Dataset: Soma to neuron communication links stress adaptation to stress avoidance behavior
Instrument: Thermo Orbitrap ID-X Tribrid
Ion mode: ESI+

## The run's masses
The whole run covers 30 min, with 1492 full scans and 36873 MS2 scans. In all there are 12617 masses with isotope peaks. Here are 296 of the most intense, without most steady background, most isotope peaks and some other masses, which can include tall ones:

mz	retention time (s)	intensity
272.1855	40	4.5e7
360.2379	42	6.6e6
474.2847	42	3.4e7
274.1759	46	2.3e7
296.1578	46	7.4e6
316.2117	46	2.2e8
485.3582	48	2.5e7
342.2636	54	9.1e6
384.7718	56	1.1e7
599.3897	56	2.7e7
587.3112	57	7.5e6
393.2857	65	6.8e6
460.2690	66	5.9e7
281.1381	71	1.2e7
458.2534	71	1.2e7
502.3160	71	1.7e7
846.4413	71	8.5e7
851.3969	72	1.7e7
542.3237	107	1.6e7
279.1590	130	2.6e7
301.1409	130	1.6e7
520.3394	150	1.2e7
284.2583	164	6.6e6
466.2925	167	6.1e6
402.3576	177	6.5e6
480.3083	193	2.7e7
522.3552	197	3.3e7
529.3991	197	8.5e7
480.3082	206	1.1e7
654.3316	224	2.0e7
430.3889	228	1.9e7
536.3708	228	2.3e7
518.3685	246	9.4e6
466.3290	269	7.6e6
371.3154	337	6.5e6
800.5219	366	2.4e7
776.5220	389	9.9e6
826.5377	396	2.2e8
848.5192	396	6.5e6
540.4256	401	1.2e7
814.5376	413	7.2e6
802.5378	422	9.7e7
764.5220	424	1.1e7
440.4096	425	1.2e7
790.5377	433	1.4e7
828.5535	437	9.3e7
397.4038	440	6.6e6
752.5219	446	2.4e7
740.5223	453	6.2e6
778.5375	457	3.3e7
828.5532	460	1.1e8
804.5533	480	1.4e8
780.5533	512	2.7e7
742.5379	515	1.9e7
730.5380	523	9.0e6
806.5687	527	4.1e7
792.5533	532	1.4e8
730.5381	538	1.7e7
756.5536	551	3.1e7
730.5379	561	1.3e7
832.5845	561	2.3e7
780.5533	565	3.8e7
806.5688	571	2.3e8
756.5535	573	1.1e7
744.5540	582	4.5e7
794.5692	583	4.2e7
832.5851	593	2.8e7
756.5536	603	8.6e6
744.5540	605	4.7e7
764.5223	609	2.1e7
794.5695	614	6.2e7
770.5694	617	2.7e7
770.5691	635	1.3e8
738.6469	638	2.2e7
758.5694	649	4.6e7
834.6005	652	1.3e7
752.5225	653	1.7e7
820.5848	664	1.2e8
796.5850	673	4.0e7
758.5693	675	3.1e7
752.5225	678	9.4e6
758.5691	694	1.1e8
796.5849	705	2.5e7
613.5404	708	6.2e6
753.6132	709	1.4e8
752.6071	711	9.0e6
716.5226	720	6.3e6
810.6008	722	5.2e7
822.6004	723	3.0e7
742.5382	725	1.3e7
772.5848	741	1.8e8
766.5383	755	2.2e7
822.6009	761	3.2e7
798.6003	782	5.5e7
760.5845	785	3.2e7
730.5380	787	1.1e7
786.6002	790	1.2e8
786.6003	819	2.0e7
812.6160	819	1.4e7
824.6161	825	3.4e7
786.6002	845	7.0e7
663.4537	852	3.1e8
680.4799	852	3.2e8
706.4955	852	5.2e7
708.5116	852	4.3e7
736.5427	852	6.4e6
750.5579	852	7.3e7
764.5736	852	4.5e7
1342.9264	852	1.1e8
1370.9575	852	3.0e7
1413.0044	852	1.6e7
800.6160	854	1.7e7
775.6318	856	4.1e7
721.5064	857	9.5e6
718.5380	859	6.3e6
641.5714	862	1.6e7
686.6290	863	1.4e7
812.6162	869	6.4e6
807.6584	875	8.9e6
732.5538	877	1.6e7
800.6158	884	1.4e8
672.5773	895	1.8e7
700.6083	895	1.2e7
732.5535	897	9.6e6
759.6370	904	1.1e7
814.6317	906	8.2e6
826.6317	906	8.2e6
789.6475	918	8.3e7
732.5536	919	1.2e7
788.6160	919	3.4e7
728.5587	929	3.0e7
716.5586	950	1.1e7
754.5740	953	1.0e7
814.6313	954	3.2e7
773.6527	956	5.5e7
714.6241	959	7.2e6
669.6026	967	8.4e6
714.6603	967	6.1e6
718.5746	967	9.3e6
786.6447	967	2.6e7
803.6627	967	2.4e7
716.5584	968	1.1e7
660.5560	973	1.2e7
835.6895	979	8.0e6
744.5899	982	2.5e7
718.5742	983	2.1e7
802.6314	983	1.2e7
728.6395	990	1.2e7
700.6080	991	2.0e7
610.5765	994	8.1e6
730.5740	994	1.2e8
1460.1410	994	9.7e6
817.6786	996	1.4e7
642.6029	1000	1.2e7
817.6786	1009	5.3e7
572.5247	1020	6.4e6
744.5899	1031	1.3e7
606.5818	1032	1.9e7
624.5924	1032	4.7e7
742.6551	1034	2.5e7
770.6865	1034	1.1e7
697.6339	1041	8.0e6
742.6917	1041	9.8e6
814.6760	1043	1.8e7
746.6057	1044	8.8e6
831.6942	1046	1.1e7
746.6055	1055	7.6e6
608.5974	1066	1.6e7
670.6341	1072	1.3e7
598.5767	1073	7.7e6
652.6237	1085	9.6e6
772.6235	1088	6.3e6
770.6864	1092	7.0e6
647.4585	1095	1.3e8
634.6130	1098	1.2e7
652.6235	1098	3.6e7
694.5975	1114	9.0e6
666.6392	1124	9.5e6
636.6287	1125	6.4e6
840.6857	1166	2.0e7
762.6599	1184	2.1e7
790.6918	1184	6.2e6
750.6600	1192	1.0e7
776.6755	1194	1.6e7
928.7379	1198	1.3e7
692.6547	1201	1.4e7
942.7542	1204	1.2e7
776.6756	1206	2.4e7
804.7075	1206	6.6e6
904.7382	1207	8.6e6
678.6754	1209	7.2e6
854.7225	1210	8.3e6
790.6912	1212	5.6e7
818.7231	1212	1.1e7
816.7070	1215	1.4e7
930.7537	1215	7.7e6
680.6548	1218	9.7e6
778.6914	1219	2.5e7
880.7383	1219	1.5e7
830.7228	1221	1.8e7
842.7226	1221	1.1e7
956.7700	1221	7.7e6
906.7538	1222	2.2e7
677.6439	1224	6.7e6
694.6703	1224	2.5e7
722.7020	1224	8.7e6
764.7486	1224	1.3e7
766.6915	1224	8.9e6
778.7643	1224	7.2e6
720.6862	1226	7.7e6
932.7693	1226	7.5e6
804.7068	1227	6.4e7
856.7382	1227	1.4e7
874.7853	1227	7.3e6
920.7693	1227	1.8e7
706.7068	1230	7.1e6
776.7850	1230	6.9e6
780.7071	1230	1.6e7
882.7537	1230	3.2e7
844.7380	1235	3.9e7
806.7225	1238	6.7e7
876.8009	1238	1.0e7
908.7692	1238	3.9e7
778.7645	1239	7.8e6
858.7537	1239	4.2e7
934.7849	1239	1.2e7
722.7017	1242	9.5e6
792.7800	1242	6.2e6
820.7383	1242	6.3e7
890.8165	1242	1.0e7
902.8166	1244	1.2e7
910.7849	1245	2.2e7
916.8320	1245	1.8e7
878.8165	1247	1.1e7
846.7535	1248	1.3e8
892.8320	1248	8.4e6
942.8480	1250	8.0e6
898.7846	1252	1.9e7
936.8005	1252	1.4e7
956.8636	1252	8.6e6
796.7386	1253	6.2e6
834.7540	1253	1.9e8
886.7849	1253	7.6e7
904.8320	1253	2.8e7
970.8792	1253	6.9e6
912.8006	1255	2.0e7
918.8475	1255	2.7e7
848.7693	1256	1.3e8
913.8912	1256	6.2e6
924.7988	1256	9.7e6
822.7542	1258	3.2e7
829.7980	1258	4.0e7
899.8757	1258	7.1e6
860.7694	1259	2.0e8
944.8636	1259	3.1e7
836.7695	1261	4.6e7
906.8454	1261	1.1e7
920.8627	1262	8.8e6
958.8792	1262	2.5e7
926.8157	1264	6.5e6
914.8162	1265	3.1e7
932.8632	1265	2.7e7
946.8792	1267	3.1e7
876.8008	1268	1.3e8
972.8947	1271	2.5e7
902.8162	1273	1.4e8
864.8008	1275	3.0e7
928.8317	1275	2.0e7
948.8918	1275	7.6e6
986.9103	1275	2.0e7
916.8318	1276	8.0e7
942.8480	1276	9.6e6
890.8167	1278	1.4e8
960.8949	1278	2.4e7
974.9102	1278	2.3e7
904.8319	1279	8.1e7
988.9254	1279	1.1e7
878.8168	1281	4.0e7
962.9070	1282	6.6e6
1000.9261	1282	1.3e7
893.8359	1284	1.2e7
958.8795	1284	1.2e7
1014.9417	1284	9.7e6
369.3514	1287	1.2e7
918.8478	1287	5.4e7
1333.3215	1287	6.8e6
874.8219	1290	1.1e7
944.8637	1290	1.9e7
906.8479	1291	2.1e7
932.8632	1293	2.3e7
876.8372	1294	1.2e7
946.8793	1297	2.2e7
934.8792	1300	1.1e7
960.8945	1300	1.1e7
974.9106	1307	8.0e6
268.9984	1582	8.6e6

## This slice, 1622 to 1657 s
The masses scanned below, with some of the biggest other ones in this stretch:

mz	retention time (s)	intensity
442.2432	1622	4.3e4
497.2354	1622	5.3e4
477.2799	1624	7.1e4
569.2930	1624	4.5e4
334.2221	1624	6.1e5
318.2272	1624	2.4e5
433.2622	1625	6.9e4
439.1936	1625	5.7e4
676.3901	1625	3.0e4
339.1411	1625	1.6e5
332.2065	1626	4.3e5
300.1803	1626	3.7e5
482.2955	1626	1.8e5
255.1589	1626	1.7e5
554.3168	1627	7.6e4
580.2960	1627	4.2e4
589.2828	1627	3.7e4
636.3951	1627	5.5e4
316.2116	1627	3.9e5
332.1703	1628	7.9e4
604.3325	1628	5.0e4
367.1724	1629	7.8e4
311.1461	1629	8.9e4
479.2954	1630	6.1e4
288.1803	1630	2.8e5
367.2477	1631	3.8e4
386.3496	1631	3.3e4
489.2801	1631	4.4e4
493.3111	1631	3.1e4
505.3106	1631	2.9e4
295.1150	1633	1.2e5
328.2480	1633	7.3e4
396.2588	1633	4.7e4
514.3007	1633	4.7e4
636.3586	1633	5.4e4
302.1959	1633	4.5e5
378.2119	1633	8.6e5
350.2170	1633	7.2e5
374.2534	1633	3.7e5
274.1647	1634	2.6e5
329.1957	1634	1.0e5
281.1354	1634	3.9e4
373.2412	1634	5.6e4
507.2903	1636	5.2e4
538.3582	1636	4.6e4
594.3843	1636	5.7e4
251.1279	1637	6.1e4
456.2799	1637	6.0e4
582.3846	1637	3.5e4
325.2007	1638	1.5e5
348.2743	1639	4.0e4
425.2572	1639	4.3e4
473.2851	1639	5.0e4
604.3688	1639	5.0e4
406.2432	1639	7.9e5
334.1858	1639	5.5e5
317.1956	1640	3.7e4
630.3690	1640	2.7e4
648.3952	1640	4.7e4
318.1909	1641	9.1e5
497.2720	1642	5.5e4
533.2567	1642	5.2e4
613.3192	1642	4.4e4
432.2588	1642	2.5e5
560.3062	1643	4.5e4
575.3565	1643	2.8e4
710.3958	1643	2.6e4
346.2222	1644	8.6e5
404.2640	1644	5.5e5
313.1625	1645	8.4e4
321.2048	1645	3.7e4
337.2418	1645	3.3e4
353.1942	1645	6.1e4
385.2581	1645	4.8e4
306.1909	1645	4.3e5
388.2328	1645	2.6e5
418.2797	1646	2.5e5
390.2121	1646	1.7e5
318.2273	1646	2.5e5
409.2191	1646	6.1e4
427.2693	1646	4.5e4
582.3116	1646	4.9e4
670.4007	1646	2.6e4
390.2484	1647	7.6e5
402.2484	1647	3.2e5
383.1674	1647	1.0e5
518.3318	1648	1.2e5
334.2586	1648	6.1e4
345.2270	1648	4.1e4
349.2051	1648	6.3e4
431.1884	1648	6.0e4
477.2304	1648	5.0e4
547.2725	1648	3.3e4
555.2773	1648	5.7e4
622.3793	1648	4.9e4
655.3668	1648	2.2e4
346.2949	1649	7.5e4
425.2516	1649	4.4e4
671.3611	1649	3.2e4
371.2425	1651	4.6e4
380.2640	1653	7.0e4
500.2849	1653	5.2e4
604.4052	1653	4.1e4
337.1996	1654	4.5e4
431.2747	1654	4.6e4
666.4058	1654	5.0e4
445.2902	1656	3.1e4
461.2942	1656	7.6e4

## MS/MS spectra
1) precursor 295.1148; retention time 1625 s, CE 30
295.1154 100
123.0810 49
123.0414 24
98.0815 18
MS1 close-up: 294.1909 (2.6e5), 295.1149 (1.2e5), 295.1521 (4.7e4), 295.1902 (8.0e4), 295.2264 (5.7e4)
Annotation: Ion formula C13H20NaO6+; adduct and structure open. This ion alone may not settle the call.
Peak formulas, by exact mass: 123.0414 C5H8NaO2+; 123.0810 C8H11O+; 295.1154 precursor

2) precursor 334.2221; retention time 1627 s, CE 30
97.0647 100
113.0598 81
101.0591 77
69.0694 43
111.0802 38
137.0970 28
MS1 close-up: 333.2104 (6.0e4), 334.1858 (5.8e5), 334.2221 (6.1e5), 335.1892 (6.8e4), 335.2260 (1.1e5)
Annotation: Ion formula C16H32NO6+; adduct and structure open.
Peak formulas, by exact mass: 69.0694 C5H9+; 97.0647 C6H9O+; 101.0591 C5H9O2+; 111.0802 C7H11O+; 113.0598 C6H9O2+

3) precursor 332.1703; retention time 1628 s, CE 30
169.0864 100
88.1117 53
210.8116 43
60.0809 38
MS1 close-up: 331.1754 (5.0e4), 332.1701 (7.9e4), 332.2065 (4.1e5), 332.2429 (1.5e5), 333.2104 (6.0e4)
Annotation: Best ion formula, uncertain: C15H26NO7+. This scan alone may not settle the call. The spectrum may be mixed.
Peak formulas, by exact mass: 60.0809 C3H10N+; 88.1117 C5H14N+; 169.0864 C9H13O3+

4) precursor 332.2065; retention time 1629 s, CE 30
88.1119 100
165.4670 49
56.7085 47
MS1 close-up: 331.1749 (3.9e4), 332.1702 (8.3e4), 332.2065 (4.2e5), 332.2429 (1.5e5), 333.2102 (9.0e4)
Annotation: Ion formula C16H30NO6+; adduct and structure open. This scan alone may not settle the call.
Peak formulas, by exact mass: 88.1119 C5H14N+

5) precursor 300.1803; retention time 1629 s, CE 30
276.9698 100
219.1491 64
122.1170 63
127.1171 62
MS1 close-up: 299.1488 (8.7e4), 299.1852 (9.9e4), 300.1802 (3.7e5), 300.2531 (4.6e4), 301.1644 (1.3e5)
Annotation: Best ion formula, uncertain: C15H26NO5+. This scan alone may not settle the call. Some main peaks are unassigned, so the spectrum may be mixed.

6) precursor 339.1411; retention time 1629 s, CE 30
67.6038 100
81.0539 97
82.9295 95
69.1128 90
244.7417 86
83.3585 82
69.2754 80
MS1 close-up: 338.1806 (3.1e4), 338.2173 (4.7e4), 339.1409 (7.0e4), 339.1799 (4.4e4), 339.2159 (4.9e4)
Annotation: Ion formula C15H24NaO7+; adduct and structure open. This ion alone may not settle the call. Some main peaks are unassigned, so the spectrum may be mixed. The spectrum may be mixed.

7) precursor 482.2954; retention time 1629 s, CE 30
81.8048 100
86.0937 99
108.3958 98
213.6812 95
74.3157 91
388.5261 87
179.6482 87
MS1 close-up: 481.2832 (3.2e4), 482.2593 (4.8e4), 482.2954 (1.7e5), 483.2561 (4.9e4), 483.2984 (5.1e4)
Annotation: Best ion formula, uncertain: C22H44NO10+. This ion alone may not settle the call. Some main peaks are unassigned, so the spectrum may be mixed.

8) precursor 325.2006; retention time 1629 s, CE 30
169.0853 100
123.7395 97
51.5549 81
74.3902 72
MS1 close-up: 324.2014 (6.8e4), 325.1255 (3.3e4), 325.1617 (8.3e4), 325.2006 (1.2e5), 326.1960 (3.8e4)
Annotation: Best ion formula, uncertain: C18H29O5+. This ion alone may not settle the call. The spectrum may be mixed.

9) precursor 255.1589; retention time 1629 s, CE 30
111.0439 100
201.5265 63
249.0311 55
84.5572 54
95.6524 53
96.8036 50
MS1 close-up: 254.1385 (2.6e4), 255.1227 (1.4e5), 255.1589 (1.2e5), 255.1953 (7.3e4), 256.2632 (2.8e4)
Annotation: Best ion formula, uncertain: C14H23O4+. This scan alone may not settle the call. Some main peaks are unassigned, so the spectrum may be mixed. The spectrum may be mixed.

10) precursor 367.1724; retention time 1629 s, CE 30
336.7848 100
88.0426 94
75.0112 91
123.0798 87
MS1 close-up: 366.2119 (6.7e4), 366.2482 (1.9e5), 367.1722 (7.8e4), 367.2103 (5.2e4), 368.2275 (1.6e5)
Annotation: Ion formula C17H28NaO7+; adduct and structure open. This ion alone may not settle the call. Some main peaks are unassigned, so the spectrum may be mixed. The spectrum may be mixed.

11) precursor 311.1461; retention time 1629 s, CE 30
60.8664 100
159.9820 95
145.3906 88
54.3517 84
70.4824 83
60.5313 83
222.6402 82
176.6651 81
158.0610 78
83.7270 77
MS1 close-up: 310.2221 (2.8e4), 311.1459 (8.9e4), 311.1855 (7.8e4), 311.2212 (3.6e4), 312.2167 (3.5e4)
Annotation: Best ion formula, uncertain: C14H24NaO6+. This ion alone may not settle the call. Some main peaks are unassigned, so the spectrum may be mixed. The spectrum may be mixed.

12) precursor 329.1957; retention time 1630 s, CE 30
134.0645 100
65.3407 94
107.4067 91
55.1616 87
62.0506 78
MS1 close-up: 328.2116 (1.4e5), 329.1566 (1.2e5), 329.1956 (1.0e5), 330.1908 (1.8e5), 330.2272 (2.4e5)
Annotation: Best ion formula, uncertain: C17H29O6+. This ion alone may not settle the call. Some main peaks are unassigned, so the spectrum may be mixed. The spectrum may be mixed.

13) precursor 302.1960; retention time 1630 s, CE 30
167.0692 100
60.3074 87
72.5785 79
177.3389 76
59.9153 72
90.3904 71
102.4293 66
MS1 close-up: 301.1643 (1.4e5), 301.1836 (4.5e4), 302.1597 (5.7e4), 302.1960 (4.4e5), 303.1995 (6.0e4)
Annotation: Ion formula C15H28NO5+; adduct and structure open. This scan alone may not settle the call. Some main peaks are unassigned, so the spectrum may be mixed.

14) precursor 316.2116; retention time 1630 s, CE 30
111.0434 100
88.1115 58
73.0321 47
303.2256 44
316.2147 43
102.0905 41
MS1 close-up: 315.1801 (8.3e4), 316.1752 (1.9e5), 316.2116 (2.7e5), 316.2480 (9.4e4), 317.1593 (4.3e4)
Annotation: Best ion formula, uncertain: C16H30NO5+. The spectrum may be mixed.
Peak formulas, by exact mass: 88.1115 C5H14N+; 102.0905 C5H12NO+; 111.0434 C6H7O2+; 316.2147 precursor

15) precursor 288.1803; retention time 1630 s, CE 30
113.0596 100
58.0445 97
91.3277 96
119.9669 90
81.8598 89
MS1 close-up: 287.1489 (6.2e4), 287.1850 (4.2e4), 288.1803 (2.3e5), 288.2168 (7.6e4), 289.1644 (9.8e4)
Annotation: Best ion formula, uncertain: C14H26NO5+. This ion alone may not settle the call. Some main peaks are unassigned, so the spectrum may be mixed.

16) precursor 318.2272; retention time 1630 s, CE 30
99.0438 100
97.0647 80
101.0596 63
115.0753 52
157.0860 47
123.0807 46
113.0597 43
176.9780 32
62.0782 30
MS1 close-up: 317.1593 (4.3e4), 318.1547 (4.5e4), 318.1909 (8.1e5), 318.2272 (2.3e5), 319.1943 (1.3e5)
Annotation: Best ion formula, uncertain: C16H32NO5+. The spectrum may be mixed.
Peak formulas, by exact mass: 97.0647 C6H9O+; 99.0438 C5H7O2+; 101.0596 C5H9O2+; 113.0597 C6H9O2+; 115.0753 C6H11O2+; 123.0807 C8H11O+; 157.0860 C8H13O3+

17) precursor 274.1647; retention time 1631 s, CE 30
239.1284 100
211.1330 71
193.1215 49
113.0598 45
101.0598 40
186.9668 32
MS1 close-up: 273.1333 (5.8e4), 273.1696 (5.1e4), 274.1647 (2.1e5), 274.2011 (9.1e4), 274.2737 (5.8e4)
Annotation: Likely formula C13H20O5 ([M+NH4]+, ion C13H24NO5+).
Peak formulas, by exact mass: 101.0598 C5H9O2+; 113.0598 C6H9O2+; 193.1215 C12H17O2+; 211.1330 C12H19O3+ (loss of CH5NO2); 239.1284 C13H19O4+ (loss of H2O + NH3)

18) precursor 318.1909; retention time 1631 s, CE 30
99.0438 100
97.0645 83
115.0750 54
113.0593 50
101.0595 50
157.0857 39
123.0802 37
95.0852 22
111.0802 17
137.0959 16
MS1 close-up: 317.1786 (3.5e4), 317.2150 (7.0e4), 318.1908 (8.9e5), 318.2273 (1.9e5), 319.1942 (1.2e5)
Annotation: Ion formula C15H28NO6+; adduct and structure open.
Peak formulas, by exact mass: 95.0852 C7H11+; 97.0645 C6H9O+; 99.0438 C5H7O2+; 101.0595 C5H9O2+; 111.0802 C7H11O+; 113.0593 C6H9O2+; 115.0750 C6H11O2+; 123.0802 C8H11O+; 137.0959 C9H13O+; 157.0857 C8H13O3+

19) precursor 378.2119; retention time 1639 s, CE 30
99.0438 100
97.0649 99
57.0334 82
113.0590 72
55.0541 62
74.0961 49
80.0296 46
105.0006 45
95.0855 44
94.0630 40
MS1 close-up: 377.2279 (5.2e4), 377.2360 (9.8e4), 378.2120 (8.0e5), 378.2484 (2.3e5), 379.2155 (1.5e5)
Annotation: Ion formula C17H32NO8+; adduct and structure open. This scan alone may not settle the call.
Peak formulas, by exact mass: 55.0541 C4H7+; 57.0334 C3H5O+; 95.0855 C7H11+; 97.0649 C6H9O+; 99.0438 C5H7O2+; 113.0590 C6H9O2+

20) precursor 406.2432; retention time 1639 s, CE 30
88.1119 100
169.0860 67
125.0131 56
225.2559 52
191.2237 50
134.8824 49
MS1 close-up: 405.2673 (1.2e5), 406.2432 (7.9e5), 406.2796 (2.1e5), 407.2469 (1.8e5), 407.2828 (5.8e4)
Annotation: Best ion formula, uncertain: C19H36NO8+. This scan alone may not settle the call.

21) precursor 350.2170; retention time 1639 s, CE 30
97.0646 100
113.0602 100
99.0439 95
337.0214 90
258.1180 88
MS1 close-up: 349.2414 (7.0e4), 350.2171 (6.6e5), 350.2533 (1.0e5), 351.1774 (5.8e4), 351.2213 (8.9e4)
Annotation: Best ion formula, uncertain: C16H32NO7+.
Ranked candidates for C16H28O7 [M+NH4]+: C=CC(C)CC(=O)OC1C(OC)C(COC)OC(OC)C1OC: 0.15; not listed: 0.85
Peak formulas, by exact mass: 97.0646 C6H9O+; 99.0439 C5H7O2+; 113.0602 C6H9O2+

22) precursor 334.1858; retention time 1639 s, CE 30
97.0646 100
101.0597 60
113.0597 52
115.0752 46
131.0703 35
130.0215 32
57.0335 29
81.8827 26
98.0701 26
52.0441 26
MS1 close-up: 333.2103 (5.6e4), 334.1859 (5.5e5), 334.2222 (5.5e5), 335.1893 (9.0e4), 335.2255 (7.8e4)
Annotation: Best ion formula, uncertain: C15H28NO7+. This scan alone may not settle the call. The spectrum may be mixed.
Peak formulas, by exact mass: 57.0335 C3H5O+; 97.0646 C6H9O+; 101.0597 C5H9O2+; 113.0597 C6H9O2+; 115.0752 C6H11O2+; 131.0703 C6H11O3+

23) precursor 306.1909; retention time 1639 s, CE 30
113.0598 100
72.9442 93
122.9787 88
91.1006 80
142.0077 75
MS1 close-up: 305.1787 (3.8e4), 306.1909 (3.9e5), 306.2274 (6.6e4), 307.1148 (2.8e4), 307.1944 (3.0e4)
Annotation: Ion formula C14H28NO6+; adduct and structure open. This scan alone may not settle the call. Some main peaks are unassigned, so the spectrum may be mixed.

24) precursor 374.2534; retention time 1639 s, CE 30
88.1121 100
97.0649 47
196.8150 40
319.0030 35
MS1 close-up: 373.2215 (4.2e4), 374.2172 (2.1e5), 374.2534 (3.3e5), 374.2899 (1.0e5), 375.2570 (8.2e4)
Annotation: Best ion formula, uncertain: C19H36NO6+. This scan alone may not settle the call. The spectrum may be mixed.
Peak formulas, by exact mass: 88.1121 C5H14N+; 97.0649 C6H9O+

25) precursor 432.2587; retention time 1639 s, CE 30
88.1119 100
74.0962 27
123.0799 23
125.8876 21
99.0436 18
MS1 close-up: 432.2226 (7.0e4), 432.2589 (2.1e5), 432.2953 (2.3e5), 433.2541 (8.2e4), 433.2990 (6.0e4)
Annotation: Best ion formula, uncertain: C21H38NO8+. This scan alone may not settle the call. The spectrum may be mixed.
Peak formulas, by exact mass: 74.0962 C4H12N+; 88.1119 C5H14N+; 99.0436 C5H7O2+; 123.0799 C8H11O+

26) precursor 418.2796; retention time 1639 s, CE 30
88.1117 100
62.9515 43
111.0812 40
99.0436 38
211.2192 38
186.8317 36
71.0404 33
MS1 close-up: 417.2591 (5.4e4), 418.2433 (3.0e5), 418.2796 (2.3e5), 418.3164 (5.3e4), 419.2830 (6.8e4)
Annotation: Best ion formula, uncertain: C21H40NO7+. This scan alone may not settle the call. The spectrum may be mixed.
Peak formulas, by exact mass: 88.1117 C5H14N+; 99.0436 C5H7O2+; 111.0812 C7H11O+

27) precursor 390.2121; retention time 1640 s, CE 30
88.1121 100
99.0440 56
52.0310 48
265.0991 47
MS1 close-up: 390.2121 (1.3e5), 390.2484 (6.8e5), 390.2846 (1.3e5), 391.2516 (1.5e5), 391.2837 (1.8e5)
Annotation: Best ion formula, uncertain: C18H32NO8+. This scan alone may not settle the call. The spectrum may be mixed.
Peak formulas, by exact mass: 88.1121 C5H14N+; 99.0440 C5H7O2+

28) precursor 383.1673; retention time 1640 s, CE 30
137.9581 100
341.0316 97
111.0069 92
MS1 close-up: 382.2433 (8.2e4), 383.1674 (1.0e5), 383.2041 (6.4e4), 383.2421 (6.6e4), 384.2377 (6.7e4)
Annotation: Best ion formula, uncertain: C17H28NaO8+. This ion alone may not settle the call. The spectrum may be mixed.

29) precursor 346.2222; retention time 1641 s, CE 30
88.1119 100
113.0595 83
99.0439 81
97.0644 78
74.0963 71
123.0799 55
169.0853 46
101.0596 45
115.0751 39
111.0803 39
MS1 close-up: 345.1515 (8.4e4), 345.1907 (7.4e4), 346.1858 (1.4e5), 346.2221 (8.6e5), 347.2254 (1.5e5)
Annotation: Best ion formula, uncertain: C17H32NO6+. This scan alone may not settle the call.
Peak formulas, by exact mass: 74.0963 C4H12N+; 88.1119 C5H14N+; 97.0644 C6H9O+; 99.0439 C5H7O2+; 101.0596 C5H9O2+; 111.0803 C7H11O+; 113.0595 C6H9O2+; 115.0751 C6H11O2+; 123.0799 C8H11O+; 169.0853 C9H13O3+

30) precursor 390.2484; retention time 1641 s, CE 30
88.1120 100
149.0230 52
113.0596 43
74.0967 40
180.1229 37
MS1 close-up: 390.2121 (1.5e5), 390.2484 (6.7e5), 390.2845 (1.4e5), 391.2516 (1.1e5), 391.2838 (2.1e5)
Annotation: Best ion formula, uncertain: C19H36NO7+.
Peak formulas, by exact mass: 74.0967 C4H12N+; 88.1120 C5H14N+; 113.0596 C6H9O2+; 149.0230 C8H5O3+; 180.1229 C7H18NO4+

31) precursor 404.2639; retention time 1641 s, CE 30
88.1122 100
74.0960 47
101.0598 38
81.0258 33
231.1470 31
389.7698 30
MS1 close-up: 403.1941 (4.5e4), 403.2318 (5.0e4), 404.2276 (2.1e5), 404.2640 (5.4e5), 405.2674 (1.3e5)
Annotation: Best ion formula, uncertain: C20H38NO7+. This scan alone may not settle the call.
Peak formulas, by exact mass: 74.0960 C4H12N+; 88.1122 C5H14N+; 101.0598 C5H9O2+

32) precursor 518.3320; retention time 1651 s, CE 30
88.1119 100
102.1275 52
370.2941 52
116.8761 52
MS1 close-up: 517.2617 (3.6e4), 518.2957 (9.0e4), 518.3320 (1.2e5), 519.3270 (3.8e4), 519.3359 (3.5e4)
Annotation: Best ion formula, uncertain: C26H48NO9+. The spectrum may be mixed.
Peak formulas, by exact mass: 370.2941 C21H40NO4+

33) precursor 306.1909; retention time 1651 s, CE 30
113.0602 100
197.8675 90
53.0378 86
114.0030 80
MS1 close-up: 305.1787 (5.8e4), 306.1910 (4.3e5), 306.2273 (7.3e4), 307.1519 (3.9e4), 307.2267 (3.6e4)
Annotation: Best ion formula, uncertain: C14H28NO6+. This scan alone may not settle the call.
Peak formulas, by exact mass: 53.0378 C4H5+; 113.0602 C6H9O2+

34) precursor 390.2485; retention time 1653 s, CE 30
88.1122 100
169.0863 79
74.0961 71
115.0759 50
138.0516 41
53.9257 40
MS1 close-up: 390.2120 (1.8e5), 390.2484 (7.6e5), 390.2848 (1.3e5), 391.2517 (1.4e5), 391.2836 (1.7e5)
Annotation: Best ion formula, uncertain: C19H36NO7+. This scan alone may not settle the call.
Peak formulas, by exact mass: 74.0961 C4H12N+; 88.1122 C5H14N+; 115.0759 C6H11O2+; 169.0863 C9H13O3+

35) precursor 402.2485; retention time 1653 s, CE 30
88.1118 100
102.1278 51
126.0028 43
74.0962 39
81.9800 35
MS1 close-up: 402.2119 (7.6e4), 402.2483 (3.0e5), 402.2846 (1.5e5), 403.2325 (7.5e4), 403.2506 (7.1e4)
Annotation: Best ion formula, uncertain: C20H36NO7+. This scan alone may not settle the call. The spectrum may be mixed.
Peak formulas, by exact mass: 74.0962 C4H12N+; 88.1118 C5H14N+; 102.1278 C6H16N+; 126.0028 CH4NO6+

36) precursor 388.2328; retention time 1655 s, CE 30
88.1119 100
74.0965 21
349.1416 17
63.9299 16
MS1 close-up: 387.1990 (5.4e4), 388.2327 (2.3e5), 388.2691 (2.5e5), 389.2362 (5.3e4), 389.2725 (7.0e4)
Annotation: Best ion formula, uncertain: C19H34NO7+. This ion alone may not settle the call. The spectrum may be mixed.
Peak formulas, by exact mass: 74.0965 C4H12N+; 88.1119 C5H14N+

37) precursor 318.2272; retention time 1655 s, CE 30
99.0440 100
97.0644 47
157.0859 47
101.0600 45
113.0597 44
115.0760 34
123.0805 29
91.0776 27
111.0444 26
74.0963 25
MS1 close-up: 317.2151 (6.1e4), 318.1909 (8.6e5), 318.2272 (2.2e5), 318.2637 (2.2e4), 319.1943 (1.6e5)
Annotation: Best ion formula, uncertain: C16H32NO5+. The spectrum may be mixed.
Peak formulas, by exact mass: 74.0963 C4H12N+; 97.0644 C6H9O+; 99.0440 C5H7O2+; 101.0600 C5H9O2+; 111.0444 C6H7O2+; 113.0597 C6H9O2+; 115.0760 C6H11O2+; 123.0805 C8H11O+; 157.0859 C8H13O3+

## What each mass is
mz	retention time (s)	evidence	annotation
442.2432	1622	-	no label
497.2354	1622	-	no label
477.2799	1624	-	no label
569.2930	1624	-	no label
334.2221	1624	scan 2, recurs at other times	C16H32NO6+ (perhaps background, or a peak's tail)
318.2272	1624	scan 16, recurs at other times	tentatively C16H32NO5+ (the spectrum may be mixed) (perhaps background, or a peak's tail)
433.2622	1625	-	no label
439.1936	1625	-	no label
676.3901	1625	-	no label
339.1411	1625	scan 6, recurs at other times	probably C15H24NaO7+ (the spectrum may be mixed) (perhaps background, or a peak's tail)
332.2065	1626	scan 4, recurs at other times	probably C16H30NO6+ (perhaps background, or a peak's tail)
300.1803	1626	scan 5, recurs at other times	tentatively C15H26NO5+ (the spectrum may be mixed) (perhaps background, or a peak's tail)
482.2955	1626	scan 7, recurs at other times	tentatively C22H44NO10+ (the spectrum may be mixed) (perhaps background, or a peak's tail)
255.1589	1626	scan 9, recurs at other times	tentatively C14H23O4+ (the spectrum may be mixed) (perhaps background, or a peak's tail)
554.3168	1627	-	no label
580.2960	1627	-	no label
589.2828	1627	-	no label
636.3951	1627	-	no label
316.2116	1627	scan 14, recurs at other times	tentatively C16H30NO5+ (the spectrum may be mixed) (perhaps background, or a peak's tail)
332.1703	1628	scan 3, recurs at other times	tentatively C15H26NO7+ (the spectrum may be mixed) (perhaps background, or a peak's tail)
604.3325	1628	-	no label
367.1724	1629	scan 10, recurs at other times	probably C17H28NaO7+ (the spectrum may be mixed) (perhaps background, or a peak's tail)
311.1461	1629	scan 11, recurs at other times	tentatively C14H24NaO6+ (the spectrum may be mixed) (perhaps background, or a peak's tail)
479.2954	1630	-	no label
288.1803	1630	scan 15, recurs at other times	tentatively C14H26NO5+ (the spectrum may be mixed) (perhaps background, or a peak's tail)
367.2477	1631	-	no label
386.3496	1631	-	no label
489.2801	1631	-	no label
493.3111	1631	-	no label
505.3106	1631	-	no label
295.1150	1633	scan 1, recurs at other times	probably C13H20NaO6+ (perhaps background, or a peak's tail)
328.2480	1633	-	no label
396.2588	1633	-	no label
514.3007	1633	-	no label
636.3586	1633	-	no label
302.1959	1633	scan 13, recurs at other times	probably C15H28NO5+ (the spectrum may be mixed) (perhaps background, or a peak's tail)
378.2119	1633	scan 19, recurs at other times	probably C17H32NO8+ (perhaps background, or a peak's tail)
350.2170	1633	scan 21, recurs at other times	tentatively C16H32NO7+ (perhaps background, or a peak's tail)
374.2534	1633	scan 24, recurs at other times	tentatively C19H36NO6+ (the spectrum may be mixed) (perhaps background, or a peak's tail)
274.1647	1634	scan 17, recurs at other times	probably C13H20O5 [M+NH4]+ (perhaps background, or a peak's tail)
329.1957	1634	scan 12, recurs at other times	tentatively C17H29O6+ (the spectrum may be mixed) (perhaps background, or a peak's tail)
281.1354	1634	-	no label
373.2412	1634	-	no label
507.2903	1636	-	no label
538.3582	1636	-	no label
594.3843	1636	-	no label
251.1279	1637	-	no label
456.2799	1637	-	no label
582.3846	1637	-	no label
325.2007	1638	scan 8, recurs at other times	tentatively C18H29O5+ (the spectrum may be mixed) (perhaps background, or a peak's tail)
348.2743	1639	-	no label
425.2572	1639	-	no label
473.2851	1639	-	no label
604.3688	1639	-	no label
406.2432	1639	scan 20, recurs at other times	tentatively C19H36NO8+ (perhaps background, or a peak's tail)
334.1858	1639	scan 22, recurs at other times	tentatively C15H28NO7+ (the spectrum may be mixed) (perhaps background, or a peak's tail)
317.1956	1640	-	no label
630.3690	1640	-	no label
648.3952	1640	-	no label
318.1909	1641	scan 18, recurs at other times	C15H28NO6+ (perhaps background, or a peak's tail)
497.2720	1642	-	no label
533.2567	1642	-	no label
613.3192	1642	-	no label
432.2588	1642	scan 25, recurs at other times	tentatively C21H38NO8+ (the spectrum may be mixed) (perhaps background, or a peak's tail)
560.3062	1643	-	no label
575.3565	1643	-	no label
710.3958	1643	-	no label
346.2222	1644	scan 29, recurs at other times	tentatively C17H32NO6+ (perhaps background, or a peak's tail)
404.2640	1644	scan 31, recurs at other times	tentatively C20H38NO7+ (perhaps background, or a peak's tail)
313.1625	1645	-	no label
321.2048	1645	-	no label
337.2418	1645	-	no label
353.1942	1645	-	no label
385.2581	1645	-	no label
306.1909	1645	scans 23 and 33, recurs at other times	probably C14H28NO6+ (the spectrum may be mixed) (perhaps background, or a peak's tail)
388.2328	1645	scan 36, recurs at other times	tentatively C19H34NO7+ (the spectrum may be mixed) (perhaps background, or a peak's tail)
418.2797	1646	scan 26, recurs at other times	tentatively C21H40NO7+ (the spectrum may be mixed) (perhaps background, or a peak's tail)
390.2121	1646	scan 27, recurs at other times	tentatively C18H32NO8+ (the spectrum may be mixed) (perhaps background, or a peak's tail)
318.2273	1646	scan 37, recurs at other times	tentatively C16H32NO5+ (the spectrum may be mixed) (perhaps background, or a peak's tail)
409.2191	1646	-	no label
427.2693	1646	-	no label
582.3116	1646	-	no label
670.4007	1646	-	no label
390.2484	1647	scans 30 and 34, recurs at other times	tentatively C19H36NO7+ (perhaps background, or a peak's tail)
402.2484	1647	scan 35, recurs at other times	tentatively C20H36NO7+ (the spectrum may be mixed) (perhaps background, or a peak's tail)
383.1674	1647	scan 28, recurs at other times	tentatively C17H28NaO8+ (the spectrum may be mixed) (perhaps background, or a peak's tail)
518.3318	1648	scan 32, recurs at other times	tentatively C26H48NO9+ (the spectrum may be mixed) (perhaps background, or a peak's tail)
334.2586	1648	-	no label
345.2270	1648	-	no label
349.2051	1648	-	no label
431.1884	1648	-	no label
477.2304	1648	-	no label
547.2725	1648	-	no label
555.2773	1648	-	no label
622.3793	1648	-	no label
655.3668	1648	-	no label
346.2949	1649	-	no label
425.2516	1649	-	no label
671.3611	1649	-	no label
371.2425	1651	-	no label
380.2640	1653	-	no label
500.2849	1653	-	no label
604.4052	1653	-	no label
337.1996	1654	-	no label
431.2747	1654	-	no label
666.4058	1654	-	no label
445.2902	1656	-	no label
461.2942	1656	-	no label